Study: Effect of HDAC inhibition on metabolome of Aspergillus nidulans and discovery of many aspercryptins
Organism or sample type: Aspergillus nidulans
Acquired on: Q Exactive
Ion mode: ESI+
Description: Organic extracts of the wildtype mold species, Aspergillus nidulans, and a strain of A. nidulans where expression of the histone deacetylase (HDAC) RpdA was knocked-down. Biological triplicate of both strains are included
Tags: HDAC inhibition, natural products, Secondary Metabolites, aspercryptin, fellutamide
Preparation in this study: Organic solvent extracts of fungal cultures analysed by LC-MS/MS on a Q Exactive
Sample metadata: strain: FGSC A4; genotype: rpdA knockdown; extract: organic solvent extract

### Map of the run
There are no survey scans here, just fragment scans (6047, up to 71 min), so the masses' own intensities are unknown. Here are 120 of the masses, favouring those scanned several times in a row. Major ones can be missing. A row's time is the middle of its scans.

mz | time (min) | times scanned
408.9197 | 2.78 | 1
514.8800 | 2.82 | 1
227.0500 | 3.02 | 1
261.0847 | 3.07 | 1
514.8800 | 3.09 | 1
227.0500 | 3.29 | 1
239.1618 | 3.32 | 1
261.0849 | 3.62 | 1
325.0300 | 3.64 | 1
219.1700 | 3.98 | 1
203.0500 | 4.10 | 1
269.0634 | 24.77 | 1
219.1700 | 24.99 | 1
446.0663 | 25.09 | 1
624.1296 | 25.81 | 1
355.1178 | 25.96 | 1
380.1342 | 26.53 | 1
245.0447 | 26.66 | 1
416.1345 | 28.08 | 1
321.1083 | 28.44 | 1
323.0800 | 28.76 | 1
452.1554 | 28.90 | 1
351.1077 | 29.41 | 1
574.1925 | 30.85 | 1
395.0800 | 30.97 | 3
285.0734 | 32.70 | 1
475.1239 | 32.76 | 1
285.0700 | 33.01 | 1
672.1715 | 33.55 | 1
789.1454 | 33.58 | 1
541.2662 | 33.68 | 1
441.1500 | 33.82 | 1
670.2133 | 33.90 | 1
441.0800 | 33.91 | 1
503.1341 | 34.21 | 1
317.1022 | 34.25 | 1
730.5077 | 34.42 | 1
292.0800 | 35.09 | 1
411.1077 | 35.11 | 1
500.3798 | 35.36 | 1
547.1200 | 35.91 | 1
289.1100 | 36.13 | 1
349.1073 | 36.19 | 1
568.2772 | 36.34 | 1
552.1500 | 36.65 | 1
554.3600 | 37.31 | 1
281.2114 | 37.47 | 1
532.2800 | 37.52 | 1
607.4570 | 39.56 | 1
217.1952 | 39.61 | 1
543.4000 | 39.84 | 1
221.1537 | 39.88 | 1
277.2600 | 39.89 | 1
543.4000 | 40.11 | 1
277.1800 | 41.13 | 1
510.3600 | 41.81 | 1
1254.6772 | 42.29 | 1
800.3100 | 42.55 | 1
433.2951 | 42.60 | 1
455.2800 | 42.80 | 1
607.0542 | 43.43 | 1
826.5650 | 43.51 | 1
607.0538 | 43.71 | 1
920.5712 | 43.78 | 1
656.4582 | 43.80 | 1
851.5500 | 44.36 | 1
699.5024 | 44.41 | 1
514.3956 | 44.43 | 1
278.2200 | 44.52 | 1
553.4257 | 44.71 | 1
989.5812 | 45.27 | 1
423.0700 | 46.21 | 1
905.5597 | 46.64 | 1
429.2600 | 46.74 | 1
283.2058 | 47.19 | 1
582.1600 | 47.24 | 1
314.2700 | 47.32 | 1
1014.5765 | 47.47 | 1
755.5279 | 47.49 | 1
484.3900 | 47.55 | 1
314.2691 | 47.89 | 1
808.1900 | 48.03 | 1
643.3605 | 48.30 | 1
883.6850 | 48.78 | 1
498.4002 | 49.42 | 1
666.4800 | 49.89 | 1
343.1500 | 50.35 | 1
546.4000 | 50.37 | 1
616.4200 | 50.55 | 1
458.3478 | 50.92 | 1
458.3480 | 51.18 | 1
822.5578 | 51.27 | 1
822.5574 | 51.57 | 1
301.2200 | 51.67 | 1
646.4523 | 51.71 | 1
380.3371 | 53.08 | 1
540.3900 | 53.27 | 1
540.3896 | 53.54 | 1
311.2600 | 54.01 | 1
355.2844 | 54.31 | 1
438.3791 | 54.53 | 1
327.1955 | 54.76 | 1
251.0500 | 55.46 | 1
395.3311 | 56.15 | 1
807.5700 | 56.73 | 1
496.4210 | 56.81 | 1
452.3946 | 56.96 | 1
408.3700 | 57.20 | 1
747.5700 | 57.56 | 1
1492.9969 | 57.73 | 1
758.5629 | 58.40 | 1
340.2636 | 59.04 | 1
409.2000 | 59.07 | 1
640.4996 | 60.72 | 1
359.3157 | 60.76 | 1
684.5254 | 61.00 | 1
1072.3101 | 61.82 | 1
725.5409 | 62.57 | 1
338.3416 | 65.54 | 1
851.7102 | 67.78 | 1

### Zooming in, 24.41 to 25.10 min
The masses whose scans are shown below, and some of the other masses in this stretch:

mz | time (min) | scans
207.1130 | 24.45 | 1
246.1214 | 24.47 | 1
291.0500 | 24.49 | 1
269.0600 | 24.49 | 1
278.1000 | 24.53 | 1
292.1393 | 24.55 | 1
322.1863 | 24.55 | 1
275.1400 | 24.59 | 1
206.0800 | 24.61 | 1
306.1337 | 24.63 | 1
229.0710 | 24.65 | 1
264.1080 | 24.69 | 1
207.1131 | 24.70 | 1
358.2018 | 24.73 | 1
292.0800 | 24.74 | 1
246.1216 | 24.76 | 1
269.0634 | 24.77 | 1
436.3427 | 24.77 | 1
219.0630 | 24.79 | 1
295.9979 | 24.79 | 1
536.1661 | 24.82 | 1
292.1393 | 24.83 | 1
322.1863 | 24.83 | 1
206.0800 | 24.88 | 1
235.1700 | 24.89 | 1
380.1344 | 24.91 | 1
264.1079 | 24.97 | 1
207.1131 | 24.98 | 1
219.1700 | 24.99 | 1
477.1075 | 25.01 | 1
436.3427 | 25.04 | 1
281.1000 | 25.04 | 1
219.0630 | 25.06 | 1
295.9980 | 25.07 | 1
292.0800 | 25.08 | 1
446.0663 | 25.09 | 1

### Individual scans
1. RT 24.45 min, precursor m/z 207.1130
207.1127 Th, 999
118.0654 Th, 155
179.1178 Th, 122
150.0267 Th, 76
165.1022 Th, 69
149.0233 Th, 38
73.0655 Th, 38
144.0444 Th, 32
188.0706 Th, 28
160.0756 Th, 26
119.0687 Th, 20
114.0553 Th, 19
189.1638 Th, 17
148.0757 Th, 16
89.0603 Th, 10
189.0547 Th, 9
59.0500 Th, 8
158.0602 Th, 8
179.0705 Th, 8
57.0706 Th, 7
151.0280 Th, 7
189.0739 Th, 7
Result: Ion formula probably C11H15N2O2+. (p = 0.82).
Peaks:
- 57.0706 C4H9+ (loss of C7H6N2O2)
- 59.0500 C3H7O+ (loss of C8H8N2O)
- 73.0655 C4H9O+ (loss of C7H6N2O)
- 114.0553 C5H8NO2+ (loss of C6H7N)
- 118.0654 C8H8N+ (loss of C3H7NO2)
- 144.0444 C9H6NO+
- 148.0757 C9H10NO+ (loss of C2H5NO)
- 158.0602 C10H8NO+
- 160.0756 C10H10NO+ (loss of CH5NO)
- 165.1022 C9H13N2O+ (loss of C2H2O)
- 179.1178 C10H15N2O+ (loss of CO)
- 207.1127 C11H15N2O2+ (precursor)

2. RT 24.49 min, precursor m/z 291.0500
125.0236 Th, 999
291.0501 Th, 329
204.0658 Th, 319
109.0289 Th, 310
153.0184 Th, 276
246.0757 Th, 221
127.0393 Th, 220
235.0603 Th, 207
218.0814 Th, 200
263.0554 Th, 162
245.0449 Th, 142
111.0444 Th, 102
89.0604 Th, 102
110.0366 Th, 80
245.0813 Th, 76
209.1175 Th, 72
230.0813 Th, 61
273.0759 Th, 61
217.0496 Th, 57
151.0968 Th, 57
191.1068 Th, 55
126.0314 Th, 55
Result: Ion C14H11O7+, likely [M+H]+ of C14H10O7; structure open. (p = 0.95).
Chance of each structure for C14H10O7 [M+H]+:
- 3-(5-formyl-2,3-dihydroxyphenoxy)-4,5-dihydroxybenzaldehyde, O=Cc1cc(O)c(O)c(Oc2cc(C=O)cc(O)c2O)c1, p=19%
- not listed, p=81%
Peaks:
- 109.0289 C6H5O2+ (loss of C8H6O5)
- 111.0444 C6H7O2+ (loss of C8H4O5)
- 125.0236 C6H5O3+ (loss of C8H6O4)
- 127.0393 C6H7O3+ (loss of C8H4O4)
- 153.0184 C7H5O4+ (loss of C7H6O3)
- 217.0496 C12H9O4+ (loss of C2H2O3)
- 235.0603 C12H11O5+ (loss of C2O2)
- 245.0449 C13H9O5+ (loss of CH2O2)
- 263.0554 C13H11O6+ (loss of CO)
- 291.0501 C14H11O7+ (precursor)

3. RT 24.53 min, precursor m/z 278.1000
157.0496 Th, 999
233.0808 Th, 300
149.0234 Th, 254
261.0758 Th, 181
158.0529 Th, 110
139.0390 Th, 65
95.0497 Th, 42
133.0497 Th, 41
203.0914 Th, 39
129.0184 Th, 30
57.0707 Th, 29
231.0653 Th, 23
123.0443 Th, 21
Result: Fragments with one fitting formula: 139.0390 C7H7O3+. Ranked ion formulas (unconfirmed): C12H17NNaO5+, score 0.19.

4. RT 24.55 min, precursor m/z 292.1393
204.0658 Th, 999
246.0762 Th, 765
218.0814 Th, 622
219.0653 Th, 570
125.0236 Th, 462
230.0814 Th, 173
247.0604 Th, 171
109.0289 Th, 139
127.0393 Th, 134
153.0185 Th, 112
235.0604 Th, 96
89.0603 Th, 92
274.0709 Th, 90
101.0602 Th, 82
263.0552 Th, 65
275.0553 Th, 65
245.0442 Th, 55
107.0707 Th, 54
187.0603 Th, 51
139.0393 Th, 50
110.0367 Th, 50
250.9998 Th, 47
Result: Ion formula probably C12H22NO7+.

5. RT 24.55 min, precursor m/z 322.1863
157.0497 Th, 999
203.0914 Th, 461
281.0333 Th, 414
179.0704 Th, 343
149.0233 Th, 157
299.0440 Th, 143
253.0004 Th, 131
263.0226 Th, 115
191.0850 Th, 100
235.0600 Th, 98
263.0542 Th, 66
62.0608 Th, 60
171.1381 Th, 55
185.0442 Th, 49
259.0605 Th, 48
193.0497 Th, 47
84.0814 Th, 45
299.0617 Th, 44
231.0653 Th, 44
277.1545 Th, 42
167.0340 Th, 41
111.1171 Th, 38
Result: Ion C14H28NO7+, likely [M+NH4]+ of C14H24O7; structure open. A better scan would help confirm this. (p = 0.84).
Chance of each structure for C14H24O7 [M+NH4]+:
- CCCCOC(=O)CC(O)(CC(=O)OCC)C(=O)OCC, p=14%
- triethyl 2-ethoxypropane-1,2,3-tricarboxylate, CCOC(=O)CC(CC(=O)OCC)(OCC)C(=O)OCC, p=6%
- diethyl 2-(diethoxymethyl)-3-formylbutanedioate, CCOC(=O)C(C=O)C(C(=O)OCC)C(OCC)OCC, p=4%
- not listed, p=76%
Peaks:
- 149.0233 C8H5O3+
- 157.0497 C7H9O4+
- 167.0340 C8H7O4+
- 171.1381 C10H19O2+ (loss of C4H9NO5)
- 203.0914 C9H15O5+ (loss of C5H13NO2)

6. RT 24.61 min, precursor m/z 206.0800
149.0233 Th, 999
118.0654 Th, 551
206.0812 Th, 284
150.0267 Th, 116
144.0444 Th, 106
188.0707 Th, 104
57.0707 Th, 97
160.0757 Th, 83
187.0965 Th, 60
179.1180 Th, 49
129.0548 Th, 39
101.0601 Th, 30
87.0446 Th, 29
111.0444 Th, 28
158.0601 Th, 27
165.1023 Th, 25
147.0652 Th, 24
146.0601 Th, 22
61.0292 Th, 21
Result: Ion C11H12NO3+, likely [M+H]+ of C11H11NO3; structure open. (p = 0.81).
Peaks:
- 118.0654 C8H8N+ (loss of C3H4O3)
- 144.0444 C9H6NO+ (loss of C2H6O2)
- 149.0233 C8H5O3+ (loss of C3H7N)
- 160.0757 C10H10NO+ (loss of CH2O2)
- 188.0707 C11H10NO2+ (loss of H2O)
- 206.0812 C11H12NO3+ (precursor)

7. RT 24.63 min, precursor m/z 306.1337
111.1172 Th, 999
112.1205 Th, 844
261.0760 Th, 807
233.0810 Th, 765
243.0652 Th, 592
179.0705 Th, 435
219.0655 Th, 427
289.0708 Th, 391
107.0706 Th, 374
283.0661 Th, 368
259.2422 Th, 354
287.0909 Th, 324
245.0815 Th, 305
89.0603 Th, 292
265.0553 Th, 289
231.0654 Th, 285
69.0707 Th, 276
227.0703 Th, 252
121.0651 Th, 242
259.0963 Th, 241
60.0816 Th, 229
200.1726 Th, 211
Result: Ion formula C16H20NO5+; adduct and structure open. (p = 0.95).
Peaks:
- 69.0707 C5H9+
- 89.0603 C4H9O2+
- 107.0706 C4H11O3+ (loss of C12H9NO2)
- 111.1172 C8H15+ (loss of C8H5NO5)
- 121.0651 C8H9O+ (loss of C8H11NO4)
- 179.0705 C10H11O3+ (loss of C6H9NO2)
- 219.0655 C12H11O4+ (loss of C4H9NO)
- 227.0703 C14H11O3+
- 231.0654 C13H11O4+ (loss of C3H9NO)
- 233.0810 C13H13O4+ (loss of C3H7NO)
- 243.0652 C14H11O4+
- 245.0815 C14H13O4+ (loss of C2H7NO)
- 261.0760 C14H13O5+ (loss of C2H7N)

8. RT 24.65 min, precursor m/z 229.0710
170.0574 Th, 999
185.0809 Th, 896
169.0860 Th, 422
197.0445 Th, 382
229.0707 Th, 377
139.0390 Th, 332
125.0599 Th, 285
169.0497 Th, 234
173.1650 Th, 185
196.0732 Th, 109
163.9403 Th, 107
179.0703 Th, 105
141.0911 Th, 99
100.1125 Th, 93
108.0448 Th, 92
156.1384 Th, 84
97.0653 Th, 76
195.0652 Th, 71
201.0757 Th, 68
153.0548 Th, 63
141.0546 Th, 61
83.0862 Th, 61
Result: Ion formula C10H13O6+; adduct and structure open. (p = 1.00).
Peaks:
- 83.0862 C6H11+ (loss of C4H2O6)
- 97.0653 C6H9O+ (loss of C4H4O5)
- 125.0599 C7H9O2+ (loss of C3H4O4)
- 139.0390 C7H7O3+ (loss of C3H6O3)
- 141.0546 C7H9O3+ (loss of C3H4O3)
- 141.0911 C8H13O2+ (loss of C2O4)
- 153.0548 C8H9O3+ (loss of C2H4O3)
- 169.0497 C8H9O4+ (loss of C2H4O2)
- 170.0574 C8H10O4+•
- 185.0809 C9H13O4+ (loss of CO2)
- 197.0445 C9H9O5+ (loss of CH4O)
- 201.0757 C9H13O5+ (loss of CO)
- 229.0707 C10H13O6+ (precursor)

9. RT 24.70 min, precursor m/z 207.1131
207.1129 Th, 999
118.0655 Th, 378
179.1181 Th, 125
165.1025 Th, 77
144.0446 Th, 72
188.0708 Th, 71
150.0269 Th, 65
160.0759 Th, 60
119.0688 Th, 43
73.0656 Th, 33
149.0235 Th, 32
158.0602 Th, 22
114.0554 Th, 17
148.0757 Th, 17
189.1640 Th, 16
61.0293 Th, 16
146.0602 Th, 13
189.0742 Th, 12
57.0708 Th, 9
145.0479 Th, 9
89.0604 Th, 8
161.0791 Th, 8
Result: Ion formula probably C11H15N2O2+. (p = 0.82).
Peaks:
- 61.0293 C2H5O2+ (loss of C9H10N2)
- 73.0656 C4H9O+ (loss of C7H6N2O)
- 114.0554 C5H8NO2+ (loss of C6H7N)
- 118.0655 C8H8N+ (loss of C3H7NO2)
- 144.0446 C9H6NO+
- 148.0757 C9H10NO+ (loss of C2H5NO)
- 158.0602 C10H8NO+
- 160.0759 C10H10NO+ (loss of CH5NO)
- 165.1025 C9H13N2O+ (loss of C2H2O)
- 179.1181 C10H15N2O+ (loss of CO)
- 207.1129 C11H15N2O2+ (precursor)

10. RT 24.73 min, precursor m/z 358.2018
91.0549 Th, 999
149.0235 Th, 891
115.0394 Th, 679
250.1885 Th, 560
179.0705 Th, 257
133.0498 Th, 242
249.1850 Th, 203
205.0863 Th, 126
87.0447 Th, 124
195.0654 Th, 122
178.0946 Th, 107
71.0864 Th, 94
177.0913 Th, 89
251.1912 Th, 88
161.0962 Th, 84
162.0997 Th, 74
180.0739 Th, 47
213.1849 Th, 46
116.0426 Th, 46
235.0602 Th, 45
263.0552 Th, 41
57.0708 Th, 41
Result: Ion C21H28NO4+, likely [M+NH4]+ of C21H24O4; structure open. (p = 0.85).
Peaks:
- 57.0708 C4H9+
- 71.0864 C5H11+
- 87.0447 C4H7O2+
- 91.0549 C7H7+
- 115.0394 C5H7O3+
- 133.0498 C5H9O4+
- 149.0235 C8H5O3+
- 161.0962 C11H13O+ (loss of C10H15NO3)
- 177.0913 C11H13O2+ (loss of C10H15NO2)
- 179.0705 C10H11O3+ (loss of C11H17NO)
- 195.0654 C10H11O4+ (loss of C11H17N)
- 205.0863 C12H13O3+ (loss of C9H15NO)
- 249.1850 C16H25O2+ (loss of C5H3NO2)

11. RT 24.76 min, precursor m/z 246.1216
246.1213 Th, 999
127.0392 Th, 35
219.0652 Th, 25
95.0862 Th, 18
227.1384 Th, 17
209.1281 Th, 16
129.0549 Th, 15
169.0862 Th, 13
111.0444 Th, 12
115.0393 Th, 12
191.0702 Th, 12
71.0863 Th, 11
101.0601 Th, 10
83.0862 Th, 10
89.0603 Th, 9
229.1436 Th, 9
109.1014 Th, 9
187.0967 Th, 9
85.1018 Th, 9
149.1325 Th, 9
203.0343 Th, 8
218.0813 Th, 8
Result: Fragments with one fitting formula: 111.0444 C6H7O2+, 109.1014 C8H13+, 101.0601 C5H9O2+, 95.0862 C7H11+, 89.0603 C4H9O2+, 85.1018 C6H13+, 83.0862 C6H11+, 71.0863 C5H11+. Possible markers: 89.0603 (polyethylene glycol unit).

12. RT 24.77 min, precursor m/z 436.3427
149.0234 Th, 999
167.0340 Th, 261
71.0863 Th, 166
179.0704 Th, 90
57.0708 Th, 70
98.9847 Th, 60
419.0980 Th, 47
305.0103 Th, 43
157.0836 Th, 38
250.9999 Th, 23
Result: Ion C26H46NO4+, likely [M+NH4]+ of C26H42O4; structure open. (p = 0.91).
Chance of each structure for C26H42O4 [M+NH4]+:
- Dinonyl phthalate, CCCCCCCCCOC(=O)c1ccccc1C(=O)OCCCCCCCCC, p=11%
- Octyl decyl phthalate, CCCCCCCCCCOC(=O)c1ccccc1C(=O)OCCCCCCCC, p=5%
- 1-O-heptyl 2-O-undecyl benzene-1,2-dicarboxylate, CCCCCCCCCCCOC(=O)c1ccccc1C(=O)OCCCCCCC, p=4%
- bis(2-ethylheptyl) benzene-1,2-dicarboxylate, CCCCCC(CC)COC(=O)c1ccccc1C(=O)OCC(CC)CCCCC, p=3%
- not listed, p=77%
Peaks:
- 57.0708 C4H9+
- 71.0863 C5H11+
- 149.0234 C8H5O3+
- 167.0340 C8H7O4+
- 179.0704 C10H11O3+

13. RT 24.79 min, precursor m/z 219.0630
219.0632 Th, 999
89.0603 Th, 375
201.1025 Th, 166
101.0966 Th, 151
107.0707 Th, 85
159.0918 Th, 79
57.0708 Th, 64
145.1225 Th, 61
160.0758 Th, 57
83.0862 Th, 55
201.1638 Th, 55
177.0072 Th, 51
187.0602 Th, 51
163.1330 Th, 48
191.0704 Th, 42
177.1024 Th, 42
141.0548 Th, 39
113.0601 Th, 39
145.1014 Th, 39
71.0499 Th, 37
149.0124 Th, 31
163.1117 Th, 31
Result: Ion C10H12NaO4+, likely [M+Na]+ of C10H12O4; structure open.

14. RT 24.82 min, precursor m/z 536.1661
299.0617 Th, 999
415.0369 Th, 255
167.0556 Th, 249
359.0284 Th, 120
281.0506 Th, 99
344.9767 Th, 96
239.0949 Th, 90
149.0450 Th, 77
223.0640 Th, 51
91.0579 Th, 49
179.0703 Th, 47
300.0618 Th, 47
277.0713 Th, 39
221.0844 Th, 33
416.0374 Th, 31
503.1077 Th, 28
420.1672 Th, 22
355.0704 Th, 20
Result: Likely siloxane background ion. (p = 0.95)

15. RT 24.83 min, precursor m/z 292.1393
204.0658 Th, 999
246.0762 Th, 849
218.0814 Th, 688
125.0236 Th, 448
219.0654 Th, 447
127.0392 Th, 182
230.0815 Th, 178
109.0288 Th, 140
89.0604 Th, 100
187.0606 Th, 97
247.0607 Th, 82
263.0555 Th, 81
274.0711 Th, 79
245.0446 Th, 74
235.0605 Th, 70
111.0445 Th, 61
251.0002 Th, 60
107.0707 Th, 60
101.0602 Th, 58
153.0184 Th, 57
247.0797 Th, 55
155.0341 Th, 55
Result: Ion formula probably C12H22NO7+.

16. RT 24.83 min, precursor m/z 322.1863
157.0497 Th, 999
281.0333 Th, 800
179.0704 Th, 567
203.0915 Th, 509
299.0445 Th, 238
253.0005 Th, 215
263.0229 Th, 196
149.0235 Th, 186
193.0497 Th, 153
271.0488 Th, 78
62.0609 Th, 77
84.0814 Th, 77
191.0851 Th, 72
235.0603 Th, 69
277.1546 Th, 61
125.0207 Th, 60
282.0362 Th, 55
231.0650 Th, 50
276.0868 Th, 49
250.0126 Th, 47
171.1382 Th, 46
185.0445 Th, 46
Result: Ion formula C14H28NO7+; adduct and structure open. A better scan would help confirm this. Much of the strong signal is not assigned to this ion.

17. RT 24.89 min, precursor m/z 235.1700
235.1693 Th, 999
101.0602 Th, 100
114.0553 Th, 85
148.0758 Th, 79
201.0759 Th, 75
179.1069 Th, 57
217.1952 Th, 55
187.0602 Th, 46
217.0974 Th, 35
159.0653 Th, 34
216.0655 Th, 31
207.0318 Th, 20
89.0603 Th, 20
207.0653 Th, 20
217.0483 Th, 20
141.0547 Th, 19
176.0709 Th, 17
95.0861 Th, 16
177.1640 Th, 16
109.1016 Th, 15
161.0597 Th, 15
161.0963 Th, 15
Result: Ion formula probably C15H23O2+.

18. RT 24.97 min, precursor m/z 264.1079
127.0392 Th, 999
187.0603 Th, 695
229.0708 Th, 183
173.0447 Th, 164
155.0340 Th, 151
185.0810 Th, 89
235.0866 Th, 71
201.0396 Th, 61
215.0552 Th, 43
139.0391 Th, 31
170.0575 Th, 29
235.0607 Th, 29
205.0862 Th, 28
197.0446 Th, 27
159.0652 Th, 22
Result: Ion C10H18NO7+, likely [M+NH4]+ of C10H14O7; structure open. (p = 0.99).
Peaks:
- 127.0392 C6H7O3+ (loss of C4H11NO4)
- 155.0340 C7H7O4+
- 173.0447 C7H9O5+ (loss of C3H9NO2)
- 185.0810 C9H13O4+ (loss of CH5NO3)
- 187.0603 C8H11O5+ (loss of C2H7NO2)
- 201.0396 C8H9O6+
- 215.0552 C9H11O6+
- 229.0708 C10H13O6+ (loss of H2O + NH3)

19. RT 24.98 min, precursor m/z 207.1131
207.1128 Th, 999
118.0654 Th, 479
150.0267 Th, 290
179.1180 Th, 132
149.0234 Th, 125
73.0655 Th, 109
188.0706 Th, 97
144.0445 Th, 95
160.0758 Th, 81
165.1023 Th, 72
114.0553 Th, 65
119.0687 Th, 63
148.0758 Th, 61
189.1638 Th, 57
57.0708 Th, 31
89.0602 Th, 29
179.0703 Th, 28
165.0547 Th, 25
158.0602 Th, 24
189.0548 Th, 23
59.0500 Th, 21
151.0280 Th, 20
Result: Ion formula probably C11H15N2O2+. (p = 0.82).
Peaks:
- 57.0708 C4H9+ (loss of C7H6N2O2)
- 59.0500 C3H7O+ (loss of C8H8N2O)
- 73.0655 C4H9O+ (loss of C7H6N2O)
- 114.0553 C5H8NO2+ (loss of C6H7N)
- 118.0654 C8H8N+ (loss of C3H7NO2)
- 144.0445 C9H6NO+
- 148.0758 C9H10NO+ (loss of C2H5NO)
- 158.0602 C10H8NO+
- 160.0758 C10H10NO+ (loss of CH5NO)
- 165.1023 C9H13N2O+ (loss of C2H2O)
- 179.1180 C10H15N2O+ (loss of CO)
- 207.1128 C11H15N2O2+ (precursor)

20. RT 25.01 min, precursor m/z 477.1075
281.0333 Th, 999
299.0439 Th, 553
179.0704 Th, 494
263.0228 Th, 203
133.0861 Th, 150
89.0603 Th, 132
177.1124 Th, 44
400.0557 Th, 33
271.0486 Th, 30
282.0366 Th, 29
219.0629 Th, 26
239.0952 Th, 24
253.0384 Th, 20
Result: Fragments with one fitting formula: 133.0861 C6H13O3+, 89.0603 C4H9O2+. Ranked ion formulas (unconfirmed): C20H21N4O8S+, score 0.27.

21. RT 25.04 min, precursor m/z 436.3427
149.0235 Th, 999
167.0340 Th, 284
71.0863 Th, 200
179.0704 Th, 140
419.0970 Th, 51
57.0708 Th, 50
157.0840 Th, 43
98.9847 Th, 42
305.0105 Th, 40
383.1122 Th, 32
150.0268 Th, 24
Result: Ion C26H46NO4+, likely [M+NH4]+ of C26H42O4; structure open. (p = 0.91). Class: Benzene and substituted derivatives.
Chance of each structure for C26H42O4 [M+NH4]+:
- Dinonyl phthalate, CCCCCCCCCOC(=O)c1ccccc1C(=O)OCCCCCCCCC, p=11%
- Octyl decyl phthalate, CCCCCCCCCCOC(=O)c1ccccc1C(=O)OCCCCCCCC, p=5%
- 1-O-heptyl 2-O-undecyl benzene-1,2-dicarboxylate, CCCCCCCCCCCOC(=O)c1ccccc1C(=O)OCCCCCCC, p=4%
- bis(2-ethylheptyl) benzene-1,2-dicarboxylate, CCCCCC(CC)COC(=O)c1ccccc1C(=O)OCC(CC)CCCCC, p=3%
- not listed, p=77%
Peaks:
- 57.0708 C4H9+
- 71.0863 C5H11+
- 149.0235 C8H5O3+
- 167.0340 C8H7O4+
- 179.0704 C10H11O3+

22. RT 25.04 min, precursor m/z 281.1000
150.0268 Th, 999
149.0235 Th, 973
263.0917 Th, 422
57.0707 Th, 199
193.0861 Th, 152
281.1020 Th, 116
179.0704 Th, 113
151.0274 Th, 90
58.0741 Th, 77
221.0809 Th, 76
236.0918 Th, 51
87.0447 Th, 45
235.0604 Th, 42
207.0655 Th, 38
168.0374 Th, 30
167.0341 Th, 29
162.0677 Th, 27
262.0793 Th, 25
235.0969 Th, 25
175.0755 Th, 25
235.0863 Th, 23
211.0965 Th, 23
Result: Ion formula probably C12H18NaO6+. This spectrum alone may not be enough to confirm it. (p = 0.56).
Peaks:
- 57.0707 C4H9+
- 87.0447 C4H7O2+ (loss of C8H11NaO4)
- 149.0235 C8H5O3+
- 179.0704 C10H11O3+
- 193.0861 C11H13O3+
- 221.0809 C12H13O4+
- 281.1020 C12H18NaO6+ (precursor)

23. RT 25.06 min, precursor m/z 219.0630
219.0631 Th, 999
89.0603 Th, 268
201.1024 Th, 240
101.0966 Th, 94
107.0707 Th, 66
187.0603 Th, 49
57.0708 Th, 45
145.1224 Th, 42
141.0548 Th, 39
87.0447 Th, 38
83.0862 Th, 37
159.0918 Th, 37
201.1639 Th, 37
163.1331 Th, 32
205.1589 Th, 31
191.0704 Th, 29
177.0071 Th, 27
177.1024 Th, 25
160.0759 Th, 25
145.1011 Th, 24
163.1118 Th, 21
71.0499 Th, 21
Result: Ion C10H12NaO4+, likely [M+Na]+ of C10H12O4; structure open.

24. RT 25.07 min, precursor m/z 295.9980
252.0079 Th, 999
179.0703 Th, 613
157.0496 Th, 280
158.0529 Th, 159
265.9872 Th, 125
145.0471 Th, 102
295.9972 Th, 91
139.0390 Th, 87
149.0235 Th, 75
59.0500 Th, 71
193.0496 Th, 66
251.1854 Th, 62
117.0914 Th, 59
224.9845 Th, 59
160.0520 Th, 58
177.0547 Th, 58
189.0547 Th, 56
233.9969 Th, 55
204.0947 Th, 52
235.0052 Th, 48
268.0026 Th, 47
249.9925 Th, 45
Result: Reads as calcium adduct ion (CaC8H13O7Cl+). (p = 0.54)

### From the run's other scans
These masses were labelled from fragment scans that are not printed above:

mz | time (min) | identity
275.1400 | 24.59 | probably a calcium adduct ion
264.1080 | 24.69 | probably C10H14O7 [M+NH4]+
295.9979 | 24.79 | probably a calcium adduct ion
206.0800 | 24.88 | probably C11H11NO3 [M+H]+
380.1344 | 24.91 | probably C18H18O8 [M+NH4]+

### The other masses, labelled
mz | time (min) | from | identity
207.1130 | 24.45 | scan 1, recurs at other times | tentatively C11H15N2O2+ (perhaps background, or a peak's tail)
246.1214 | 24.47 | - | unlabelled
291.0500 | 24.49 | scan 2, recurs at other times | probably C14H10O7 [M+H]+ (perhaps background, or a peak's tail)
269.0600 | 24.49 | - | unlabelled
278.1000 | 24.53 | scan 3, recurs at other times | unlabelled (perhaps background, or a peak's tail)
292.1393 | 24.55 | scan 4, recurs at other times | tentatively C12H22NO7+ (perhaps background, or a peak's tail)
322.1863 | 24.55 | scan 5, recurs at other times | probably C14H24O7 [M+NH4]+ (perhaps background, or a peak's tail)
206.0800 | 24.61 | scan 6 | probably C11H11NO3 [M+H]+
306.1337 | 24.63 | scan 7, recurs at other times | C16H20NO5+ (perhaps background, or a peak's tail)
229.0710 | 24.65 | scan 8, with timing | probably [M+H-H2O]+ of the molecule that gives 264.1080 (C10H14O7)
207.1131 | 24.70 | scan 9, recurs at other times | tentatively C11H15N2O2+ (perhaps background, or a peak's tail)
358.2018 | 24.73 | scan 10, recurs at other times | probably C21H24O4 [M+NH4]+ (perhaps background, or a peak's tail)
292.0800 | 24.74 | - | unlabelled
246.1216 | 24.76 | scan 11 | unlabelled
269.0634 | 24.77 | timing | probably [M+Na]+ of the molecule that gives 264.1080 (C10H14O7)
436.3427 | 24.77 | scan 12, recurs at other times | probably C26H42O4 [M+NH4]+ (perhaps background, or a peak's tail)
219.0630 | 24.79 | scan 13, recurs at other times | probably C10H12O4 [M+Na]+ (perhaps background, or a peak's tail)
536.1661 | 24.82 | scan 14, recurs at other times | probably a siloxane background ion (perhaps background, or a peak's tail)
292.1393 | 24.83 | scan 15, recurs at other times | tentatively C12H22NO7+ (perhaps background, or a peak's tail)
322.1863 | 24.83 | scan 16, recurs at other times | probably C14H28NO7+ (the spectrum may be mixed) (perhaps background, or a peak's tail)
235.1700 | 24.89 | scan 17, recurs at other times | tentatively C15H23O2+ (perhaps background, or a peak's tail)
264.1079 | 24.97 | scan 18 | probably C10H14O7 [M+NH4]+
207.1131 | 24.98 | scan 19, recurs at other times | tentatively C11H15N2O2+ (perhaps background, or a peak's tail)
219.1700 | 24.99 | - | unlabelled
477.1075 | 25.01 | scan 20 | unlabelled
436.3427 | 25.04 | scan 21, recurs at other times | probably C26H42O4 [M+NH4]+ (perhaps background, or a peak's tail)
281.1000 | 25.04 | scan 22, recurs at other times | tentatively C12H18NaO6+ (perhaps background, or a peak's tail)
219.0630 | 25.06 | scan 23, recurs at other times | probably C10H12O4 [M+Na]+ (perhaps background, or a peak's tail)
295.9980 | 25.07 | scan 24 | probably a calcium adduct ion
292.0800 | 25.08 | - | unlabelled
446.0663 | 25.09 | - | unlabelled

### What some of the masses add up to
- At 24.69 min, 3 masses probably come from one molecule, C10H14O7: 264.1080 [M+NH4]+, 269.0634 [M+Na]+ and 229.0710 [M+H-H2O]+.